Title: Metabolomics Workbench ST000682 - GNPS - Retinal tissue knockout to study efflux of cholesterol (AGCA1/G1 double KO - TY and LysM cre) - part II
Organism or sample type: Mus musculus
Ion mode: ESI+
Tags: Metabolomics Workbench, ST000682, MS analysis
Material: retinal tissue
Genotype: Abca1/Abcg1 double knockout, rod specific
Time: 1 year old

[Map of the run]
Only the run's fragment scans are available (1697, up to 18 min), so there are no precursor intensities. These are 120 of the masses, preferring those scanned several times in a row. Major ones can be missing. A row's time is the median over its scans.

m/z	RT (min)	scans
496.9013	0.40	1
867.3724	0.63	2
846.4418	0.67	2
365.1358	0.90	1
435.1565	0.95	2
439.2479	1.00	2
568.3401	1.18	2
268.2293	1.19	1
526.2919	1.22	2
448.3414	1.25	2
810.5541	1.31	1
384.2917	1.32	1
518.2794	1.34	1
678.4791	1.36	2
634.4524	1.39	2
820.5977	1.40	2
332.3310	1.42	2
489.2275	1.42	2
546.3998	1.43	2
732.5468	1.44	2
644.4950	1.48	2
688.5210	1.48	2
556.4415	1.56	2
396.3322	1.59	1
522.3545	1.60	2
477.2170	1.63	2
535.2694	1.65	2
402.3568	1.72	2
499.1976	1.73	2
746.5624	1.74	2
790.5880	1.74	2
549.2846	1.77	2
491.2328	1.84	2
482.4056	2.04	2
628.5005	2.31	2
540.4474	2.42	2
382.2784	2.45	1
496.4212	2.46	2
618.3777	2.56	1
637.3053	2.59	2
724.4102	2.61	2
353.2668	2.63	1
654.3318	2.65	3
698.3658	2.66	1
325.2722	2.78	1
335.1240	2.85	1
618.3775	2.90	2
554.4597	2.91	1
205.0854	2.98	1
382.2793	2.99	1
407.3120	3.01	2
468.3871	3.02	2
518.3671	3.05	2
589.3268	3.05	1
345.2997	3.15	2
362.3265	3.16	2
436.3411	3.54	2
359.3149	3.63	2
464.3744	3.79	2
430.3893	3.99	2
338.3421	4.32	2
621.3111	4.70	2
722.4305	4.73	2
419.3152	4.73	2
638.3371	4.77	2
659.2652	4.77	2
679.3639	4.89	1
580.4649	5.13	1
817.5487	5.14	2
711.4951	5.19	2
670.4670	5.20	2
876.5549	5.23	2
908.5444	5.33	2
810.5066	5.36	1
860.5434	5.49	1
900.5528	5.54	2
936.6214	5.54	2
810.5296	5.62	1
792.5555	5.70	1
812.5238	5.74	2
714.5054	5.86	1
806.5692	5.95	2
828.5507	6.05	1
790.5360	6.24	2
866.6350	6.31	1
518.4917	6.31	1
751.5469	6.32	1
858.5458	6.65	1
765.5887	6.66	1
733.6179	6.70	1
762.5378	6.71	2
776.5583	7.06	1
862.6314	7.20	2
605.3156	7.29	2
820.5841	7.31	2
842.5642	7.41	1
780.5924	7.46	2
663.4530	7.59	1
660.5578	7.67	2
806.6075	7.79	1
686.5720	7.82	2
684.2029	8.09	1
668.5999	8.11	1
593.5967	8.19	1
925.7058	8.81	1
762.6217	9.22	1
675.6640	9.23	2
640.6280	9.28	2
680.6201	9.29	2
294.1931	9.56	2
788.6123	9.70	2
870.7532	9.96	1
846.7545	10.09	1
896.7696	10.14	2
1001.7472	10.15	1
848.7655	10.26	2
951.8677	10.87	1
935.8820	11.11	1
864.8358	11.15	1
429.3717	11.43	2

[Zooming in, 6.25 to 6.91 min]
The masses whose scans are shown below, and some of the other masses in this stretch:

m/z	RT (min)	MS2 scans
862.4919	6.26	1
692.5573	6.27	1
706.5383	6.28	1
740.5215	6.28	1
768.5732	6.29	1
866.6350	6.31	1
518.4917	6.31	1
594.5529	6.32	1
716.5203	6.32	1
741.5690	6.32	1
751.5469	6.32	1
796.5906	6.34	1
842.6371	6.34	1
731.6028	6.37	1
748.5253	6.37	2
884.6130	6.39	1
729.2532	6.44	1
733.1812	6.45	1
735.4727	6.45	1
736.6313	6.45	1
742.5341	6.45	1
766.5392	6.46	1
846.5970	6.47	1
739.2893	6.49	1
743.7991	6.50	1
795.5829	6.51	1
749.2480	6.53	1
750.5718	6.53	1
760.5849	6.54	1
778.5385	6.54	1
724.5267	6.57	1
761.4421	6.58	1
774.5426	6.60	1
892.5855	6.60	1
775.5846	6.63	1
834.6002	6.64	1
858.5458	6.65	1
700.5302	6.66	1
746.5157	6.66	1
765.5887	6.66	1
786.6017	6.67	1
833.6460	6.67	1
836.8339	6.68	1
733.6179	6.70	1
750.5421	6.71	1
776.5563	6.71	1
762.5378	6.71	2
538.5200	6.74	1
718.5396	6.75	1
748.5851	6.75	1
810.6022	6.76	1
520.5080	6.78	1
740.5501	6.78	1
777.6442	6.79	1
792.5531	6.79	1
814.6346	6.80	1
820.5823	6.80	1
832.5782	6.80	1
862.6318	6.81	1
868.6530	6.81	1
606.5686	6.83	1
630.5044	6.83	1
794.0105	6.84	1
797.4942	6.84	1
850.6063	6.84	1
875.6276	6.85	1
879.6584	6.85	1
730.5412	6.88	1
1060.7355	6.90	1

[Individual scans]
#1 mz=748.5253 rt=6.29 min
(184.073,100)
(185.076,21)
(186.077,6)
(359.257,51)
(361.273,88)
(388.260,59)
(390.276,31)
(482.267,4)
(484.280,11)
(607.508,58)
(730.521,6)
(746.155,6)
Assigned product ions: 388.260 C20H39NO4P+, 361.273 C23H37O3+, 359.257 C23H35O3+, 184.073 C5H15NO4P+. The ion is C43H75NO7P+. Estimated probability 0.99.

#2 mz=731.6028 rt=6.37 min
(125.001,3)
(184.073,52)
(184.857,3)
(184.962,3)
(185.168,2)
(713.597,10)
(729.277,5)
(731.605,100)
sphingomyelin; SM 36:1;O2; C41H83N2O6P; [M+H]+.

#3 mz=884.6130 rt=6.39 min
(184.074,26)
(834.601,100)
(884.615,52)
Tentative composition C52H87NO8P+. A better scan would help confirm this. Estimated probability 0.70.

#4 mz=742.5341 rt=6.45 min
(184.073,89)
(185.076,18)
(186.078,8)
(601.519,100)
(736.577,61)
Assigned product ions: 601.519 C39H69O4+, 184.073 C5H15NO4P+. The ion is C41H77NO8P+. Estimated probability 0.98. Class: Glycerophospholipids.

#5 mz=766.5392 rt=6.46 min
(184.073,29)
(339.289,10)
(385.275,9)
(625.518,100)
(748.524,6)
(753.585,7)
Fragment formulas: 385.275 C25H37O3+, 339.289 C21H39O3+, 184.073 C5H15NO4P+. The ion is C43H77NO8P+. Estimated probability 1.00.

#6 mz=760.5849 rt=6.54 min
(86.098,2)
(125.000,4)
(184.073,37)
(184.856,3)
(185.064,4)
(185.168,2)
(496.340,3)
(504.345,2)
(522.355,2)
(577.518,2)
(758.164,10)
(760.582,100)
Fragment formulas: 184.073 C5H15NO4P+, 125.000 C2H6O4P+. [M+H]+ of PC 34:1, C42H82NO8P (rule-based lipid annotation).

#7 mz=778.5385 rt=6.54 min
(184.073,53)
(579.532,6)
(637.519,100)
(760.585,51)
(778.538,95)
Assigned ions: 579.532 C37H71O4+, 184.073 C5H15NO4P+. The ion is C44H77NO8P+. Estimated probability 0.97.

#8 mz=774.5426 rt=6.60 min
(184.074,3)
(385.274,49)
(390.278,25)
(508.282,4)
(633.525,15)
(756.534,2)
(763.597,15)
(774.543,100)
Assigned product ions: 756.534 C45H75NO6P+, 508.282 C27H43NO6P+, 385.274 C25H37O3+, 184.074 C5H15NO4P+. The ion is C45H77NO7P+. Estimated probability 1.00. Class: Glycerophospholipids.

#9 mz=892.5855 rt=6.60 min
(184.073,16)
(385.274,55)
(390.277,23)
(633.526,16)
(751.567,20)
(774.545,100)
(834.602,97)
Precursor loses C2H8NO4P to 751.567. Assigned ions: 385.274 C25H37O3+, 184.073 C5H15NO4P+. Tentative composition C53H83NO8P+. Estimated probability 0.60.

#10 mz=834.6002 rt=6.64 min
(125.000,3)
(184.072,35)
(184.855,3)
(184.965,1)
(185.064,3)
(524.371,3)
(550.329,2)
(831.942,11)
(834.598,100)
Peaks explained: 550.329 C30H49NO6P+, 184.072 C5H15NO4P+, 125.000 C2H6O4P+. PC 40:6, C48H84NO8P, [M+H]+; phosphatidylcholine by its class-specific fragments.

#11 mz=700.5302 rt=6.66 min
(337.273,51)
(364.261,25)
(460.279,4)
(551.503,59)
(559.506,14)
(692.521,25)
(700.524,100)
Fragments: 551.503 C35H67O4+, 337.273 C21H37O3+. Likely formula C39H74NO7P ([M+H]+, ion C39H75NO7P+). Estimated probability 0.99.

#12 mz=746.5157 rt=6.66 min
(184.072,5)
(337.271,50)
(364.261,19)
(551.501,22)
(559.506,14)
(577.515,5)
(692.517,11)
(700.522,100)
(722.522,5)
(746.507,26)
Candidate ion formulas, none certain: C41H73NNaO9+ 0.08.

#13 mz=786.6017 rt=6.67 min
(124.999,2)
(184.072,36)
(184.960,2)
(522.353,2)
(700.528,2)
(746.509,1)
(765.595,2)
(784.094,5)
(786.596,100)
Assigned ions: 700.528 C39H75NO7P+, 522.353 C26H53NO7P+, 184.072 C5H15NO4P+, 124.999 C2H6O4P+. Lipid: PC 36:2 (C44H84NO8P, [M+H]+).

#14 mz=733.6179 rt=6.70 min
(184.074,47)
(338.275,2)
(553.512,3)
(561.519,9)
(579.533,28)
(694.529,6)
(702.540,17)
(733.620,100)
Level 3: SM 36:0;O2 | C41H85N2O6P | [M+H]+. Only the total of carbons and double bonds is known.

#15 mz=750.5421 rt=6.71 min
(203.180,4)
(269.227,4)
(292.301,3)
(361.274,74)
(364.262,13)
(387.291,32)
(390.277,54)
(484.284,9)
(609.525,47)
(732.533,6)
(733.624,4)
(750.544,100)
Fragments: 484.284 C25H43NO6P+, 387.291 C25H39O3+, 361.274 C23H37O3+. The ion is C43H77NO7P+. Estimated probability 0.99.

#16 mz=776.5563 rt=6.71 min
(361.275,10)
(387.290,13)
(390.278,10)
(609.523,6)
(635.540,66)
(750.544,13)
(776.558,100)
Likely formula C45H78NO7P ([M+H]+, ion C45H79NO7P+). Estimated probability 0.92.

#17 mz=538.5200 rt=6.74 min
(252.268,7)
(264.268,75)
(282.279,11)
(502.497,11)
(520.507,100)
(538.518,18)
Assigned ions: 520.507 C34H66NO2+, 264.268 C18H34N+. Cer 18:1;O2/16:0, C34H67NO3, [M+H]+; ceramide by its class-specific fragments.

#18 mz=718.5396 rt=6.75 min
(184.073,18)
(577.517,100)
Assigned product ions: 577.517 C37H69O4+, 184.073 C5H15NO4P+. The ion is C39H77NO8P+. Estimated probability 1.00.

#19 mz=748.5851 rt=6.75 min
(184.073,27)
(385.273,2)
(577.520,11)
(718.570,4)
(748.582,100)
Assigned product ions: 577.520 C37H69O4+, 184.073 C5H15NO4P+. Fragments are those of a phosphatidylcholine. Mass fits PC 33:0, C41H82NO8P, as [M+H]+.

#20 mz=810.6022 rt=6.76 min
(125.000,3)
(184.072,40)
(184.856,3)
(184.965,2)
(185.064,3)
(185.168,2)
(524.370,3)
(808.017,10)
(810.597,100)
Assigned ions: 524.370 C26H55NO7P+, 184.072 C5H15NO4P+. Fragments are those of a phosphatidylcholine. Mass fits PC 38:4, C46H84NO8P, as [M+H]+.

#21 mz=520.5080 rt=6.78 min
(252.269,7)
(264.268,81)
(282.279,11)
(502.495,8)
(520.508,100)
Appears at about the same time as scan 17, and together they fit one molecule, C34H67NO3, as [M+H]+ there and [M+H-H2O]+ here. So this ion is probably C34H66NO2+.

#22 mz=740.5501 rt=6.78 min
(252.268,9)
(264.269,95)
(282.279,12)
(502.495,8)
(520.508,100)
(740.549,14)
Candidate ion formulas, none certain: C45H74NO7+ 0.14.

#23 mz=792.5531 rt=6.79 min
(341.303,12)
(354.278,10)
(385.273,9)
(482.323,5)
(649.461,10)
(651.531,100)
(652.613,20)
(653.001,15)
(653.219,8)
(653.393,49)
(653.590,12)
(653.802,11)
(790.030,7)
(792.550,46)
Comes out with scan 19, and together they fit one molecule, C41H82NO8P, as [M+H]+ there and [M+2Na-H]+ here. From this scan alone: [M+H]+ of PE 40:6, C45H78NO8P (rule-based lipid annotation). Sum composition; the individual chains are not resolved.

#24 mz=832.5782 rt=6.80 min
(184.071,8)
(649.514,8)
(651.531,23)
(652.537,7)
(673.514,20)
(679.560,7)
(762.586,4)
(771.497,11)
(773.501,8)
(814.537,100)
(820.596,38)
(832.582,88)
Elutes with scan 20, and the two masses fit one molecule, C46H84NO8P, as [M+H]+ there and [M+Na]+ here. The ion is then C46H84NNaO8P+.

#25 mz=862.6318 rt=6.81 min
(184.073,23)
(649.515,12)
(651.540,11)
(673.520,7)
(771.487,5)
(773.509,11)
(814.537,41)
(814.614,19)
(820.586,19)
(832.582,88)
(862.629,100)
Precursor loses C3H6 to 820.586. Peaks explained: 832.582 C48H83NO8P+, 820.586 C47H83NO8P+, 184.073 C5H15NO4P+. A weak lead: PC 42:6, C50H88NO8P, [M+H]+. Estimated probability 0.68.

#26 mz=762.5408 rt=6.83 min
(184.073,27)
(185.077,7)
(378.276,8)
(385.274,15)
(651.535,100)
Assigned product ions: 651.535 C43H71O4+, 385.274 C25H37O3+, 184.073 C5H15NO4P+. The ion is C44H77NO7P+. Estimated probability 0.96. Class: Glycerophospholipids.

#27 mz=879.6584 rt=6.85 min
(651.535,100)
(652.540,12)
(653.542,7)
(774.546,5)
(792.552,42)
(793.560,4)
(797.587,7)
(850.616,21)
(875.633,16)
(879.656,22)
Tentative composition C50H92N2O8P+. This ion alone may not settle the call. Estimated probability 0.52.

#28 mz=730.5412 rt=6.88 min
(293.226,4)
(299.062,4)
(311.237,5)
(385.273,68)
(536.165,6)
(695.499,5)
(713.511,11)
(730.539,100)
Fragment formulas: 713.511 C47H69O5+, 385.273 C25H37O3+, 311.237 C22H31O+. Level 3: DG 22:6_22:6 | C47H68O5 | [M+NH4]+.

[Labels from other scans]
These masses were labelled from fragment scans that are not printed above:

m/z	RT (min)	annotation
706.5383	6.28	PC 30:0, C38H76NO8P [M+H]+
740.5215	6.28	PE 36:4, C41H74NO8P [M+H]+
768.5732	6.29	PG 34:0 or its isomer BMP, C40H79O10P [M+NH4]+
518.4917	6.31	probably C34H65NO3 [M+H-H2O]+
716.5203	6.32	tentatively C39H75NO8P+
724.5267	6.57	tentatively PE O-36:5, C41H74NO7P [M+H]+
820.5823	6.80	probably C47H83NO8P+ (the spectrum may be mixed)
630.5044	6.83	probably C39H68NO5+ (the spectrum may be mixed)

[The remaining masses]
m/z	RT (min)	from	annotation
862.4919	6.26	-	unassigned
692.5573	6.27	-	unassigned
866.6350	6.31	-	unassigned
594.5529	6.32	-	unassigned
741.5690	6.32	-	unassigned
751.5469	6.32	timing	probably [M+H]+ of the molecule that gives 768.5732 (PG 34:0 or its isomer BMP)
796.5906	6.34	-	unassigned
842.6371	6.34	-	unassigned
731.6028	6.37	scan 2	SM 36:1;O2, C41H83N2O6P [M+H]+
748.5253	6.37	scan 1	C43H75NO7P+
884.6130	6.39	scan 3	tentatively C52H87NO8P+
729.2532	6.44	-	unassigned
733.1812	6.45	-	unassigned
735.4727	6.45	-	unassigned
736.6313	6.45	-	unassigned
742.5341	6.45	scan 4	C41H77NO8P+
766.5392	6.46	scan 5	C43H77NO8P+
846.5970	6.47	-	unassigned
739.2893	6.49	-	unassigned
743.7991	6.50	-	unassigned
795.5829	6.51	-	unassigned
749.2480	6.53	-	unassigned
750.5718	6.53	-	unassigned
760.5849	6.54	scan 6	PC 34:1, C42H82NO8P [M+H]+
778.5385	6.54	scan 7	C44H77NO8P+
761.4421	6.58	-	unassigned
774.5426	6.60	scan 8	C45H77NO7P+
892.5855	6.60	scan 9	tentatively C53H83NO8P+
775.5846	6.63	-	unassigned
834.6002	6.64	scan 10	PC 40:6, C48H84NO8P [M+H]+
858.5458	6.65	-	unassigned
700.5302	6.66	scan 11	probably C39H74NO7P [M+H]+
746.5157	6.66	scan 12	unassigned
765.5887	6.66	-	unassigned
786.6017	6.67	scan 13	PC 36:2, C44H84NO8P [M+H]+
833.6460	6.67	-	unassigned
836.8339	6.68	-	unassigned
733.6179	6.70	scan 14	SM 36:0;O2, C41H85N2O6P [M+H]+
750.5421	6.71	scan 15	C43H77NO7P+
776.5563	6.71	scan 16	probably C45H78NO7P [M+H]+
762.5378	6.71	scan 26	C44H77NO7P+
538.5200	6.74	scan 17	Cer 18:1;O2/16:0, C34H67NO3 [M+H]+
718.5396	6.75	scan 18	C39H77NO8P+
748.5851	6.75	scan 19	PC 33:0, C41H82NO8P [M+H]+
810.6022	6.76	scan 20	PC 38:4, C46H84NO8P [M+H]+
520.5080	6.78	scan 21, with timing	probably [M+H-H2O]+ of the molecule that gives 538.5200 (Cer 18:1;O2/16:0)
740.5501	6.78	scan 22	unassigned
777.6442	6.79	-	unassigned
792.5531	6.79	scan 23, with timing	PE 40:6, C45H78NO8P [M+H]+, though it may just be [M+2Na-H]+ of the molecule that gives 748.5851 (PC 33:0)
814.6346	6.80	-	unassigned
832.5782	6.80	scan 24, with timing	probably [M+Na]+ of the molecule that gives 810.6022 (PC 38:4)
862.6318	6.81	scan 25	tentatively PC 42:6, C50H88NO8P [M+H]+
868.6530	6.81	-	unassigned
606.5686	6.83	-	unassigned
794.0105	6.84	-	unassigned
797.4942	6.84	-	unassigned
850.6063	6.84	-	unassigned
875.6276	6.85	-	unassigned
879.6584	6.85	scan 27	tentatively C50H92N2O8P+
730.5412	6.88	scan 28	DG 22:6_22:6, C47H68O5 [M+NH4]+
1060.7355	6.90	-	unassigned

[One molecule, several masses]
- At 6.29 min, 2 masses probably come from one molecule, PG 34:0 or its isomer BMP (C40H79O10P): 768.5732 [M+NH4]+ and 751.5469 [M+H]+.
- At 6.74 min, 2 masses probably come from one molecule, Cer 18:1;O2/16:0 (C34H67NO3): 538.5200 [M+H]+ and 520.5080 [M+H-H2O]+.
- At 6.76 min, 2 masses probably come from one molecule, PC 38:4 (C46H84NO8P): 810.6022 [M+H]+ and 832.5782 [M+Na]+.